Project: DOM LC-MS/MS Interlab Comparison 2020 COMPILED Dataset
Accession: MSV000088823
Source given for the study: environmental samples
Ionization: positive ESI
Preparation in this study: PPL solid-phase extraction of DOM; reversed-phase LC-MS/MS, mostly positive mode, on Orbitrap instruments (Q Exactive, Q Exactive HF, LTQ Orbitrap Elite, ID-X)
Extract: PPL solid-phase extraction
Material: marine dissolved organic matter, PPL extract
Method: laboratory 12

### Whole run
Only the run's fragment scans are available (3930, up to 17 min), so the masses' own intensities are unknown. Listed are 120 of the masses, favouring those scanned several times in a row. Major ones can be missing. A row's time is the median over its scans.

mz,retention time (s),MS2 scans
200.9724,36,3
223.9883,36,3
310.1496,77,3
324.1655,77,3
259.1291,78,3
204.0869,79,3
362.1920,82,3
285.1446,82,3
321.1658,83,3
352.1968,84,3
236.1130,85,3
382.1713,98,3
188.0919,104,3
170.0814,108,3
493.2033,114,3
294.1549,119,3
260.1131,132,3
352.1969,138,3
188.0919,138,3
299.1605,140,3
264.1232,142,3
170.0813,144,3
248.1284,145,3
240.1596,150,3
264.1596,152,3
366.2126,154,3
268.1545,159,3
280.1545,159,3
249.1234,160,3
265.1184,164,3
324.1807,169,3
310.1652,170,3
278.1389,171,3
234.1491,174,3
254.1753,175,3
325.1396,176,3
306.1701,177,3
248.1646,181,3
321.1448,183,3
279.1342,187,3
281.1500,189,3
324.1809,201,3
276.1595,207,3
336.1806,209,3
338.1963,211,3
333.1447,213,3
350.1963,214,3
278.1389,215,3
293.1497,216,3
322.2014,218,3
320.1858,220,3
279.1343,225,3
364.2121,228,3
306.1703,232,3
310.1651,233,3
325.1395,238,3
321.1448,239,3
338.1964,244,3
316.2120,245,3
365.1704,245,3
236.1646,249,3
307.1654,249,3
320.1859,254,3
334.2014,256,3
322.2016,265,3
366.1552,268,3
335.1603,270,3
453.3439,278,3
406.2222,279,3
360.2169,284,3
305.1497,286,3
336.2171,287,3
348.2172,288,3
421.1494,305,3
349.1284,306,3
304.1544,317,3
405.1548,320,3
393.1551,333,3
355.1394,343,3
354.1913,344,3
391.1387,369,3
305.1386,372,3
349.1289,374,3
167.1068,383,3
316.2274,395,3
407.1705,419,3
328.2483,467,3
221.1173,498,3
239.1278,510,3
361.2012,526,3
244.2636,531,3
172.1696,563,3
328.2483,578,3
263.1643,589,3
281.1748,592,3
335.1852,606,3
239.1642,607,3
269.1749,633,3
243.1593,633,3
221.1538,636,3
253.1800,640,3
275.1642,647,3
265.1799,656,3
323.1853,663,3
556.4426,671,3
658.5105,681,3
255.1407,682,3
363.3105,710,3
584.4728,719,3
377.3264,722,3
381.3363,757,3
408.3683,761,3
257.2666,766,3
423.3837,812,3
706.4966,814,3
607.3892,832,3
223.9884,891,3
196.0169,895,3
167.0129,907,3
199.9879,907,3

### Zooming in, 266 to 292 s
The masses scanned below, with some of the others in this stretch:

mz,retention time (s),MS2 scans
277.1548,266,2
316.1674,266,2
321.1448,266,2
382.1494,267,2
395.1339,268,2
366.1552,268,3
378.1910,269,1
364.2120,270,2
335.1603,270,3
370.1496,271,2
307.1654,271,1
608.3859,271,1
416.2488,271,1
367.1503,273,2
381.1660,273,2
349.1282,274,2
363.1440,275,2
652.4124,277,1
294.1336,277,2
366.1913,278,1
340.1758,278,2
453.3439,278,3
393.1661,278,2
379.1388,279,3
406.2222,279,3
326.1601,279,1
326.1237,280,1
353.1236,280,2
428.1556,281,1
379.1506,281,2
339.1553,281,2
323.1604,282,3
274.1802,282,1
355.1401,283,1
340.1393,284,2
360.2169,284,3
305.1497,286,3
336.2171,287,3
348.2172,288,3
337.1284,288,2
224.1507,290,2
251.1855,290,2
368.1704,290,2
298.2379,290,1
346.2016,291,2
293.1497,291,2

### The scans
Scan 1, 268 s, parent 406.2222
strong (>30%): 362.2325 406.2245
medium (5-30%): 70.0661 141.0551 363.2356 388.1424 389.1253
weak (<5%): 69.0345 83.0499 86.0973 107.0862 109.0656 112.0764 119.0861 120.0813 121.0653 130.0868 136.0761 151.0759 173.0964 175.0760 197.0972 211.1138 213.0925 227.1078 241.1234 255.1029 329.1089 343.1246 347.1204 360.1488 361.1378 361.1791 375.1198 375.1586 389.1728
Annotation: Best ion formula, uncertain: C22H32NO6+. This scan alone may not settle the call. (p = 0.87).
Assigned peaks:
  69.0345 C4H5O+
  70.0661 C4H8N+
  83.0499 C5H7O+
  86.0973 C5H12N+
  107.0862 C8H11+
  109.0656 C7H9O+
  112.0764 C6H10NO+
  119.0861 C9H11+
  120.0813 C8H10N+
  121.0653 C8H9O+
  130.0868 C6H12NO2+
  136.0761 C8H10NO+
  141.0551 C7H9O3+
  151.0759 C9H11O2+
  173.0964 C12H13O+
  175.0760 C11H11O2+
  197.0972 C14H13O+
  213.0925 C14H13O2+ (C8H19NO4 lost)
  227.1078 C15H15O2+ (C7H17NO4 lost)
  241.1234 C16H17O2+ (C6H15NO4 lost)
  362.2325 C21H32NO4+ (CO2 lost)
  406.2245 C22H32NO6+ precursor

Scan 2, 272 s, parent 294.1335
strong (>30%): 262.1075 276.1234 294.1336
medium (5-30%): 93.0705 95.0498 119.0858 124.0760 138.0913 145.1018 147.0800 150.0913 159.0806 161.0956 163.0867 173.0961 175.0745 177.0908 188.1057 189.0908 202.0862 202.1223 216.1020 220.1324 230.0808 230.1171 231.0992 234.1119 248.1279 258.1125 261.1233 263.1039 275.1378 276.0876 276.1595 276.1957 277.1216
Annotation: The ion is C15H20NO5+. (p = 1.00).
Assigned peaks:
  93.0705 C7H9+
  95.0498 C6H7O+ (C9H13NO4 lost)
  119.0858 C9H11+ (C6H9NO5 lost)
  124.0760 C7H10NO+ (C8H10O4 lost)
  138.0913 C8H12NO+ (C7H8O4 lost)
  145.1018 C11H13+ (C4H7NO5 lost)
  147.0800 C10H11O+ (C5H9NO4 lost)
  150.0913 C9H12NO+ (C6H8O4 lost)
  159.0806 C11H11O+ (C4H9NO4 lost)
  173.0961 C12H13O+ (C3H7NO4 lost)
  177.0908 C11H13O2+ (C4H7NO3 lost)
  189.0908 C12H13O2+ (C3H7NO3 lost)
  202.0862 C12H12NO2+ (C3H8O3 lost)
  216.1020 C13H14NO2+ (C2H6O3 lost)
  248.1279 C14H18NO3+ (CH2O2 lost)
  258.1125 C15H16NO3+ (2 H2O lost)
  262.1075 C14H16NO4+ (CH4O lost)
  276.1234 C15H18NO4+ (H2O lost)
  294.1336 C15H20NO5+ precursor

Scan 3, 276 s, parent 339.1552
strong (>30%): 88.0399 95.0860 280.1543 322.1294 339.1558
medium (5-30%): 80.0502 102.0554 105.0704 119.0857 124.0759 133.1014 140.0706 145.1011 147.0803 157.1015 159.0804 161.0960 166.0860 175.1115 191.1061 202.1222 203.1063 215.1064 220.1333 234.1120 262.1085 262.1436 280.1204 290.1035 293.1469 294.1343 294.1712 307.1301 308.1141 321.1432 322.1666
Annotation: Best ion formula, uncertain: C16H23N2O6+. (p = 0.75).
Assigned peaks:
  80.0502 C5H6N+
  88.0399 C3H6NO2+
  95.0860 C7H11+
  102.0554 C4H8NO2+
  105.0704 C8H9+
  119.0857 C9H11+
  124.0759 C7H10NO+
  140.0706 C7H10NO2+ (C9H13NO4 lost)
  145.1011 C11H13+ (C5H10N2O6 lost)
  147.0803 C10H11O+ (C6H12N2O5 lost)
  157.1015 C12H13+ (C4H10N2O6 lost)
  159.0804 C11H11O+ (C5H12N2O5 lost)
  161.0960 C11H13O+ (C5H10N2O5 lost)
  166.0860 C9H12NO2+ (C7H11NO4 lost)
  175.1115 C12H15O+ (C4H8N2O5 lost)
  220.1333 C13H18NO2+ (C3H5NO4 lost)
  262.1085 C14H16NO4+ (C2H7NO2 lost)
  280.1543 C15H22NO4+ (CHNO2 lost)
  290.1035 C15H16NO5+
  294.1343 C15H20NO5+ (CH3NO lost)
  307.1301 C15H19N2O5+ (CH4O lost)
  308.1141 C15H18NO6+ (CH5N lost)
  322.1294 C16H20NO6+ (NH3 lost)
  339.1558 C16H23N2O6+ precursor

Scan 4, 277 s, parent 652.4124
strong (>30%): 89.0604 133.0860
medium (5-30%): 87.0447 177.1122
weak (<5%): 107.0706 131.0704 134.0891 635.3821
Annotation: Level 3: C28H58O15 | [M+NH4]+ | HO-PEG14-OH or isomer | OCCOCCOCCOCCOCCOCCOCCOCCOCCOCCOCCOCCOCCOCCO.
Assigned peaks:
  87.0447 C4H7O2+
  89.0604 C4H9O2+
  131.0704 C6H11O3+
  177.1122 C8H17O4+

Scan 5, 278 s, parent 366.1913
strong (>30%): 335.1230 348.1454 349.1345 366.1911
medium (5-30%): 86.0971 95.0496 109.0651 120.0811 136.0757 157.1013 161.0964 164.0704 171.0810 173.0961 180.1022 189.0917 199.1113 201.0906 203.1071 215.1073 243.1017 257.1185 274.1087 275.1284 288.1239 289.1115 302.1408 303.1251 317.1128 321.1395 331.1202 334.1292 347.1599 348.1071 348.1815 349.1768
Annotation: The ion is C19H28NO6+.

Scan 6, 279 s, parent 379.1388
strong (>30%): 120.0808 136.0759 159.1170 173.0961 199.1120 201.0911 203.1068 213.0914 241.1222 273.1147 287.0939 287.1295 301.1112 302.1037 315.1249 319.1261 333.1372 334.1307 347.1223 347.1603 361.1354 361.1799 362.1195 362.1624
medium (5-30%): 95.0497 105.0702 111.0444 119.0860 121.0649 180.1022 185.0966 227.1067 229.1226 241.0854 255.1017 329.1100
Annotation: Mass differences fit C6H8O6 to 203.1068. Fragments with one fitting formula: 159.1170 C12H15+, 136.0759 C8H10NO+, 121.0649 C8H9O+, 120.0808 C8H10N+, 119.0860 C9H11+, 111.0444 C6H7O2+, 105.0702 C8H9+, 95.0497 C6H7O+. Formula: undetermined. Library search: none.

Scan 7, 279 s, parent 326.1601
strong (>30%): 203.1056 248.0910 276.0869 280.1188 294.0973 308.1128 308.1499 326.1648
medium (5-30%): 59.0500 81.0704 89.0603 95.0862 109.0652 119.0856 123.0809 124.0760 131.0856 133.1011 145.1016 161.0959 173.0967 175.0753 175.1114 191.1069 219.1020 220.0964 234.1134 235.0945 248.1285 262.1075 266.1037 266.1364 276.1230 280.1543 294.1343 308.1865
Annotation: Mass differences fit H2O to 308.1499, CH4O to 294.1343, CH2O2 to 280.1543, C2H6O to 280.1188. Fragments with one fitting formula: 145.1016 C11H13+, 131.0856 C10H11+, 124.0760 C7H10NO+, 119.0856 C9H11+, 109.0652 C7H9O+, 95.0862 C7H11+, 89.0603 C4H9O2+, 81.0704 C6H9+. Formula: undetermined. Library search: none.

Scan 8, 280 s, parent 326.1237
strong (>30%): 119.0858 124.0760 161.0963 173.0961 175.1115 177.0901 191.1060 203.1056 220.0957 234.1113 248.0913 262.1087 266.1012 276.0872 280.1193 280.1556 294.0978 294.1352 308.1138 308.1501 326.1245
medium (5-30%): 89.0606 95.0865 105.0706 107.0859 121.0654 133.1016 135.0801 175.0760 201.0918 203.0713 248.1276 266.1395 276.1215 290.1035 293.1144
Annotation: Likely formula C15H19NO7 ([M+H]+, ion C15H20NO7+). (p = 0.71).
Assigned peaks:
  89.0606 C4H9O2+
  95.0865 C7H11+
  105.0706 C8H9+
  107.0859 C8H11+
  119.0858 C9H11+
  121.0654 C8H9O+
  124.0760 C7H10NO+
  135.0801 C9H11O+ (C6H9NO6 lost)
  161.0963 C11H13O+ (C4H7NO6 lost)
  173.0961 C12H13O+ (C3H7NO6 lost)
  175.0760 C11H11O2+ (C4H9NO5 lost)
  175.1115 C12H15O+ (C3H5NO6 lost)
  201.0918 C13H13O2+ (C2H7NO5 lost)
  203.0713 C12H11O3+ (C3H9NO4 lost)
  262.1087 C14H16NO4+ (CH2O2 + H2O lost)
  276.0872 C14H14NO5+
  280.1193 C14H18NO5+ (CH2O2 lost)
  290.1035 C15H16NO5+ (2 H2O lost)
  294.0978 C14H16NO6+ (CH4O lost)
  308.1138 C15H18NO6+ (H2O lost)
  326.1245 C15H20NO7+ precursor

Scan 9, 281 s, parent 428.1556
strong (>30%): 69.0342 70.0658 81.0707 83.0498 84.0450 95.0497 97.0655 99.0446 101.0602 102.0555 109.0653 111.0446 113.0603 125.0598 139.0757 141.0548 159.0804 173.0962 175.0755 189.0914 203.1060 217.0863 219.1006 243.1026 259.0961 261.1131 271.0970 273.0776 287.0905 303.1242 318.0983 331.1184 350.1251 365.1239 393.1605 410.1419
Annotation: The ion is C19H26NO10+. (p = 0.99).
Assigned peaks:
  69.0342 C4H5O+
  81.0707 C6H9+
  83.0498 C5H7O+
  95.0497 C6H7O+
  97.0655 C6H9O+
  99.0446 C5H7O2+
  101.0602 C5H9O2+
  109.0653 C7H9O+
  111.0446 C6H7O2+
  113.0603 C6H9O2+
  125.0598 C7H9O2+
  139.0757 C8H11O2+
  141.0548 C7H9O3+
  159.0804 C11H11O+
  173.0962 C12H13O+
  175.0755 C11H11O2+
  189.0914 C12H13O2+
  217.0863 C13H13O3+
  243.1026 C15H15O3+ (C4H11NO7 lost)
  261.1131 C15H17O4+ (C4H9NO6 lost)
  271.0970 C16H15O4+
  303.1242 C17H19O5+ (C2H7NO5 lost)
  318.0983 C16H16NO6+
  331.1184 C18H19O6+
  350.1251 C17H20NO7+ (C2H6O3 lost)
  365.1239 C18H21O8+ (CH5NO2 lost)

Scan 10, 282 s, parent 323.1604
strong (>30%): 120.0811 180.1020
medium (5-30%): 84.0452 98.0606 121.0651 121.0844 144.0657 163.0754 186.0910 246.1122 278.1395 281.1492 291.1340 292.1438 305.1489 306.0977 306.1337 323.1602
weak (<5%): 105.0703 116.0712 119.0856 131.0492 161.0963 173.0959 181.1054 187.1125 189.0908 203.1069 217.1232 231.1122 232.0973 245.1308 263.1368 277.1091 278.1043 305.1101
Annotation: Likely formula C16H22N2O5 ([M+H]+, ion C16H23N2O5+). (p = 0.95). Class: Carboxylic acids and derivatives.
Candidates for C16H22N2O5 [M+H]+, with the chance of each:
  COC(=O)C(N)CCC(=O)NC(Cc1ccccc1)C(=O)OC (in silico) 0.19
  other 0.81
Assigned peaks:
  84.0452 C4H6NO+
  98.0606 C5H8NO+
  116.0712 C5H10NO2+
  120.0811 C8H10N+
  121.0651 C8H9O+
  144.0657 C6H10NO3+ (C10H13NO2 lost)
  163.0754 C10H11O2+ (C6H12N2O3 lost)
  173.0959 C12H13O+ (C4H10N2O4 lost)
  180.1020 C10H14NO2+ (C6H9NO3 lost)
  186.0910 C12H12NO+ (C4H11NO4 lost)
  232.0973 C13H14NO3+ (C3H9NO2 lost)
  278.1395 C15H20NO4+ (CH3NO lost)
  291.1340 C15H19N2O4+ (CH4O lost)
  306.1337 C16H20NO5+ (NH3 lost)
  323.1602 C16H23N2O5+ precursor

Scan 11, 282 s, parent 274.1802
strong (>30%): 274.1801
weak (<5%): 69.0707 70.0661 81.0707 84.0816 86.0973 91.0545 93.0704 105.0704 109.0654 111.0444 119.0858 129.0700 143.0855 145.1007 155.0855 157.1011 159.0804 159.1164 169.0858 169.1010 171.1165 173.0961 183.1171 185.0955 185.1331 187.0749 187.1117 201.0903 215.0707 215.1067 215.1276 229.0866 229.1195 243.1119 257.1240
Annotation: Best ion formula, uncertain: C17H24NO2+. (p = 0.89).
Assigned peaks:
  69.0707 C5H9+
  70.0661 C4H8N+
  81.0707 C6H9+ (C11H15NO2 lost)
  84.0816 C5H10N+ (C12H14O2 lost)
  86.0973 C5H12N+ (C12H12O2 lost)
  91.0545 C7H7+ (C10H17NO2 lost)
  93.0704 C7H9+ (C10H15NO2 lost)
  105.0704 C8H9+ (C9H15NO2 lost)
  109.0654 C7H9O+ (C10H15NO lost)
  111.0444 C6H7O2+ (C11H17N lost)
  119.0858 C9H11+ (C8H13NO2 lost)
  129.0700 C10H9+ (C7H15NO2 lost)
  143.0855 C11H11+ (C6H13NO2 lost)
  145.1007 C11H13+ (C6H11NO2 lost)
  155.0855 C12H11+ (C5H13NO2 lost)
  157.1011 C12H13+ (C5H11NO2 lost)
  159.0804 C11H11O+ (C6H13NO lost)
  159.1164 C12H15+ (C5H9NO2 lost)
  169.1010 C13H13+ (C4H11NO2 lost)
  171.1165 C13H15+ (C4H9NO2 lost)
  173.0961 C12H13O+ (C5H11NO lost)
  183.1171 C14H15+ (C3H9NO2 lost)
  185.1331 C14H17+ (C3H7NO2 lost)
  187.1117 C13H15O+ (C4H9NO lost)
  215.1067 C14H15O2+ (C3H9N lost)
  274.1801 C17H24NO2+ precursor

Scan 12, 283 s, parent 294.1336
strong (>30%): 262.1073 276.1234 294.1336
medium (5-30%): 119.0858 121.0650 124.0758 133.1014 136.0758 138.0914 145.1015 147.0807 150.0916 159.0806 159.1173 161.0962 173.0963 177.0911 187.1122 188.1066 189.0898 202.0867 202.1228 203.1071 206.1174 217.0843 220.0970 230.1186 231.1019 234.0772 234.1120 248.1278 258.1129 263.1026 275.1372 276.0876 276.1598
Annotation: Likely formula C15H19NO5 ([M+H]+, ion C15H20NO5+). (p = 0.83).
Assigned peaks:
  119.0858 C9H11+ (C6H9NO5 lost)
  121.0650 C8H9O+ (C7H11NO4 lost)
  124.0758 C7H10NO+ (C8H10O4 lost)
  136.0758 C8H10NO+ (C7H10O4 lost)
  138.0914 C8H12NO+ (C7H8O4 lost)
  145.1015 C11H13+ (C4H7NO5 lost)
  147.0807 C10H11O+ (C5H9NO4 lost)
  150.0916 C9H12NO+ (C6H8O4 lost)
  159.0806 C11H11O+ (C4H9NO4 lost)
  159.1173 C12H15+ (C3H5NO5 lost)
  161.0962 C11H13O+ (C4H7NO4 lost)
  173.0963 C12H13O+ (C3H7NO4 lost)
  177.0911 C11H13O2+ (C4H7NO3 lost)
  187.1122 C13H15O+ (C2H5NO4 lost)
  202.0867 C12H12NO2+ (C3H8O3 lost)
  202.1228 C13H16NO+ (C2H4O4 lost)
  203.1071 C13H15O2+ (C2H5NO3 lost)
  206.1174 C12H16NO2+ (C3H4O3 lost)
  220.0970 C12H14NO3+ (C3H6O2 lost)
  230.1186 C14H16NO2+ (CH2O2 + H2O lost)
  231.1019 C14H15O3+ (CH5NO2 lost)
  234.0772 C12H12NO4+ (C3H8O lost)
  258.1129 C15H16NO3+ (2 H2O lost)
  262.1073 C14H16NO4+ (CH4O lost)
  276.1234 C15H18NO4+ (H2O lost)
  294.1336 C15H20NO5+ precursor

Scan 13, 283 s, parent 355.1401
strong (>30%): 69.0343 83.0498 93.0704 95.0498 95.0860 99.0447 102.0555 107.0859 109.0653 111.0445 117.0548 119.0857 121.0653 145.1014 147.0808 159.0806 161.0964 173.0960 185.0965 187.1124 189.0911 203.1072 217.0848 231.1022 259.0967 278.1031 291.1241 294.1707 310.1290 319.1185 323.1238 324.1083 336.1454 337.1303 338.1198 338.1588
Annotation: Likely formula C17H22O8 ([M+H]+, ion C17H23O8+). (p = 0.84).
Assigned peaks:
  69.0343 C4H5O+
  83.0498 C5H7O+
  93.0704 C7H9+
  95.0498 C6H7O+
  95.0860 C7H11+
  99.0447 C5H7O2+
  107.0859 C8H11+
  109.0653 C7H9O+
  111.0445 C6H7O2+
  117.0548 C5H9O3+
  119.0857 C9H11+
  121.0653 C8H9O+
  145.1014 C11H13+
  147.0808 C10H11O+
  159.0806 C11H11O+ (C6H12O7 lost)
  161.0964 C11H13O+ (C6H10O7 lost)
  173.0960 C12H13O+ (C5H10O7 lost)
  185.0965 C13H13O+ (C4H10O7 lost)
  187.1124 C13H15O+ (C4H8O7 lost)
  189.0911 C12H13O2+ (C5H10O6 lost)
  203.1072 C13H15O2+ (C4H8O6 lost)
  231.1022 C14H15O3+ (C3H8O5 lost)
  259.0967 C15H15O4+
  291.1241 C16H19O5+ (CH2O2 + H2O lost)
  319.1185 C17H19O6+ (2 H2O lost)
  337.1303 C17H21O7+ (H2O lost)

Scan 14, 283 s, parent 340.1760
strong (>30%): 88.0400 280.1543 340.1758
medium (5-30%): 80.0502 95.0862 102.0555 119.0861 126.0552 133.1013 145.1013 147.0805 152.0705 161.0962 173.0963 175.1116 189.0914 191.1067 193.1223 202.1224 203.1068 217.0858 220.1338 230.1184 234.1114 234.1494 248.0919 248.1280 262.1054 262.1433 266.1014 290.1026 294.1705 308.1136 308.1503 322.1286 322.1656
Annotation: Likely formula C17H25NO6 ([M+H]+, ion C17H26NO6+). (p = 0.81). Class: Carboxylic acids and derivatives.
Assigned peaks:
  80.0502 C5H6N+
  88.0400 C3H6NO2+
  95.0862 C7H11+
  102.0555 C4H8NO2+
  119.0861 C9H11+
  126.0552 C6H8NO2+
  145.1013 C11H13+ (C6H13NO6 lost)
  147.0805 C10H11O+ (C7H15NO5 lost)
  152.0705 C8H10NO2+ (C9H16O4 lost)
  161.0962 C11H13O+ (C6H13NO5 lost)
  173.0963 C12H13O+ (C5H13NO5 lost)
  175.1116 C12H15O+ (C5H11NO5 lost)
  189.0914 C12H13O2+ (C5H13NO4 lost)
  191.1067 C12H15O2+ (C5H11NO4 lost)
  193.1223 C12H17O2+ (C5H9NO4 lost)
  202.1224 C13H16NO+ (C4H10O5 lost)
  203.1068 C13H15O2+ (C4H11NO4 lost)
  220.1338 C13H18NO2+ (C4H8O4 lost)
  230.1184 C14H16NO2+
  234.1494 C14H20NO2+ (C3H6O4 lost)
  248.1280 C14H18NO3+ (C3H8O3 lost)
  280.1543 C15H22NO4+ (C2H4O2 lost)
  294.1705 C16H24NO4+ (CH2O2 lost)
  308.1503 C16H22NO5+ (CH4O lost)
  322.1656 C17H24NO5+ (H2O lost)
  340.1758 C17H26NO6+ precursor

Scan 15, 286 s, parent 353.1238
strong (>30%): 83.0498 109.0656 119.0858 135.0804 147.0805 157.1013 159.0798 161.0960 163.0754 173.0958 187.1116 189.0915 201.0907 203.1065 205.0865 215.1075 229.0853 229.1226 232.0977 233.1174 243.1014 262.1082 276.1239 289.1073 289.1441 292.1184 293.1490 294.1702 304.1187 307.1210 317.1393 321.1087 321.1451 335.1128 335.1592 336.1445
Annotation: Likely formula C17H20O8 ([M+H]+, ion C17H21O8+).

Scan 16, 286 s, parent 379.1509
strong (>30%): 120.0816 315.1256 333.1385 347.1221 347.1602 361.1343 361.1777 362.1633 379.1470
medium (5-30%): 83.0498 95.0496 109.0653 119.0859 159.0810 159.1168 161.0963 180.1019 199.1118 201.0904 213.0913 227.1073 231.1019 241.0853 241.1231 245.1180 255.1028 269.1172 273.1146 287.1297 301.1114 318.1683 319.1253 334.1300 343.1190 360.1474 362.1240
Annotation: Mass differences fit CH3NO to 334.1300. Fragments with one fitting formula: 159.1168 C12H15+, 120.0816 C8H10N+, 119.0859 C9H11+, 109.0653 C7H9O+, 95.0496 C6H7O+, 83.0498 C5H7O+. Formula: undetermined. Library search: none.

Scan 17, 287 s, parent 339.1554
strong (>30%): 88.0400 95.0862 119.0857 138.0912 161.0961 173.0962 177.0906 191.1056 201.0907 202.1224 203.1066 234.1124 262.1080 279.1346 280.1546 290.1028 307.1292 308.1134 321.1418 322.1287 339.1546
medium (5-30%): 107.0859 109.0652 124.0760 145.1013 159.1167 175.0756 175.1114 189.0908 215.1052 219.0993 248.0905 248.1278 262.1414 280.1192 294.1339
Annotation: Best ion formula, uncertain: C16H23N2O6+. (p = 0.72).
Assigned peaks:
  88.0400 C3H6NO2+
  95.0862 C7H11+
  107.0859 C8H11+
  109.0652 C7H9O+
  119.0857 C9H11+
  124.0760 C7H10NO+
  138.0912 C8H12NO+
  145.1013 C11H13+ (C5H10N2O6 lost)
  159.1167 C12H15+ (C4H8N2O6 lost)
  161.0961 C11H13O+ (C5H10N2O5 lost)
  173.0962 C12H13O+ (C4H10N2O5 lost)
  175.0756 C11H11O2+ (C5H12N2O4 lost)
  175.1114 C12H15O+ (C4H8N2O5 lost)
  177.0906 C11H13O2+ (C5H10N2O4 lost)
  189.0908 C12H13O2+ (C4H10N2O4 lost)
  201.0907 C13H13O2+ (C3H10N2O4 lost)
  202.1224 C13H16NO+ (C3H7NO5 lost)
  203.1066 C13H15O2+ (C3H8N2O4 lost)
  234.1124 C13H16NO3+ (C3H7NO3 lost)
  262.1080 C14H16NO4+ (C2H7NO2 lost)
  279.1346 C14H19N2O4+ (C2H4O2 lost)
  280.1192 C14H18NO5+ (C2H5NO lost)
  280.1546 C15H22NO4+ (CHNO2 lost)
  290.1028 C15H16NO5+
  294.1339 C15H20NO5+ (CH3NO lost)
  307.1292 C15H19N2O5+ (CH4O lost)
  308.1134 C15H18NO6+ (CH5N lost)
  322.1287 C16H20NO6+ (NH3 lost)
  339.1546 C16H23N2O6+ precursor

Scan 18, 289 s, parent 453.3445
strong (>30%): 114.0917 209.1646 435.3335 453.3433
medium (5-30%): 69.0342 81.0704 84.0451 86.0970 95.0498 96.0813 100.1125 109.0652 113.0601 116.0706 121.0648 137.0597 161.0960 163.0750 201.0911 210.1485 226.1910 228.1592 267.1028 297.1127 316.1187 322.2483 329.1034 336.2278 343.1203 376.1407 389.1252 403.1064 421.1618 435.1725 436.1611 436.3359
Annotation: Best ion formula, uncertain: C24H45N4O4+. This scan alone may not settle the call. (p = 0.75).
Assigned peaks:
  69.0342 C4H5O+
  81.0704 C6H9+
  84.0451 C4H6NO+
  86.0970 C5H12N+
  95.0498 C6H7O+
  96.0813 C6H10N+
  100.1125 C6H14N+
  109.0652 C7H9O+
  113.0601 C6H9O2+
  114.0917 C6H12NO+
  116.0706 C5H10NO2+
  121.0648 C8H9O+
  137.0597 C8H9O2+
  161.0960 C11H13O+
  201.0911 C13H13O2+
  209.1646 C12H21N2O+
  210.1485 C10H18N4O+•
  435.3335 C24H43N4O3+ (H2O lost)
  453.3433 C24H45N4O4+ precursor

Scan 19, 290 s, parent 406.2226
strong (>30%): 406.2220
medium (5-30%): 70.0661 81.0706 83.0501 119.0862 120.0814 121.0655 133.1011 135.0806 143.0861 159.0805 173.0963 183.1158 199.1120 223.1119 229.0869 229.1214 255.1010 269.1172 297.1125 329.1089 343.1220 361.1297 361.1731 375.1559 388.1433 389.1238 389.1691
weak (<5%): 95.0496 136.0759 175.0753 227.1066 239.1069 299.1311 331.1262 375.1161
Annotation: Best ion formula, uncertain: C22H32NO6+. (p = 0.90).
Assigned peaks:
  81.0706 C6H9+
  83.0501 C5H7O+
  95.0496 C6H7O+
  119.0862 C9H11+
  121.0655 C8H9O+
  135.0806 C9H11O+
  143.0861 C11H11+
  159.0805 C11H11O+
  173.0963 C12H13O+
  175.0753 C11H11O2+
  199.1120 C14H15O+
  223.1119 C16H15O+
  227.1066 C15H15O2+ (C7H17NO4 lost)
  229.0869 C14H13O3+ (C8H19NO3 lost)
  406.2220 C22H32NO6+ precursor

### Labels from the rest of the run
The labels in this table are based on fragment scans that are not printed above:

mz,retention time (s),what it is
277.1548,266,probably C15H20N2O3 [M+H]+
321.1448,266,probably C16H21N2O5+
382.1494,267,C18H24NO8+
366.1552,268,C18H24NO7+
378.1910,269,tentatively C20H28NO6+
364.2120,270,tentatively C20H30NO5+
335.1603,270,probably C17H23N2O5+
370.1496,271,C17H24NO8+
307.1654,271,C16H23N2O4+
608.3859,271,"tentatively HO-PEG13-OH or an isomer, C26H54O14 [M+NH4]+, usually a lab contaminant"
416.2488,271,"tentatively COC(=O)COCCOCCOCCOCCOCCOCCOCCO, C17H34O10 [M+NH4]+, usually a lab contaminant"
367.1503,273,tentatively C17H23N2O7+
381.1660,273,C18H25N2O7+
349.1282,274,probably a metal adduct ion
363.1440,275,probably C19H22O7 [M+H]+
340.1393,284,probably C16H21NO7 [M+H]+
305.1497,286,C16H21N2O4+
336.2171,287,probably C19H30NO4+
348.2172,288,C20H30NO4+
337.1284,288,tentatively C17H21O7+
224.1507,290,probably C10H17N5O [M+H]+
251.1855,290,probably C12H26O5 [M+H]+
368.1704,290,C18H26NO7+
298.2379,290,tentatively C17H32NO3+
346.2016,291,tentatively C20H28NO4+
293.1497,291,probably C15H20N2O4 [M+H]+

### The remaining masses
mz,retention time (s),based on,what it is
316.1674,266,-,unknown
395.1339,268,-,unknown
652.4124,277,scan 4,"tentatively HO-PEG14-OH or an isomer, C28H58O15 [M+NH4]+, usually a lab contaminant"
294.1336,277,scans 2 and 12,probably C15H19NO5 [M+H]+
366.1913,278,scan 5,probably C19H28NO6+
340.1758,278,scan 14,probably C17H25NO6 [M+H]+
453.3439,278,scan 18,tentatively C24H45N4O4+
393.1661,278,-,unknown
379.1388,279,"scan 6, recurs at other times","unknown (perhaps background, or a peak's tail)"
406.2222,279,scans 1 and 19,tentatively C22H32NO6+
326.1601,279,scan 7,unknown
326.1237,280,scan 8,probably C15H19NO7 [M+H]+
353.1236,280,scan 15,probably C17H20O8 [M+H]+
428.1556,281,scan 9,C19H26NO10+
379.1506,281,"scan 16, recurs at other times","unknown (perhaps background, or a peak's tail)"
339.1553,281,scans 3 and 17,tentatively C16H23N2O6+
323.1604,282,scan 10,probably C16H22N2O5 [M+H]+
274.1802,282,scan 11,tentatively C17H24NO2+
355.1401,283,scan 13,probably C17H22O8 [M+H]+
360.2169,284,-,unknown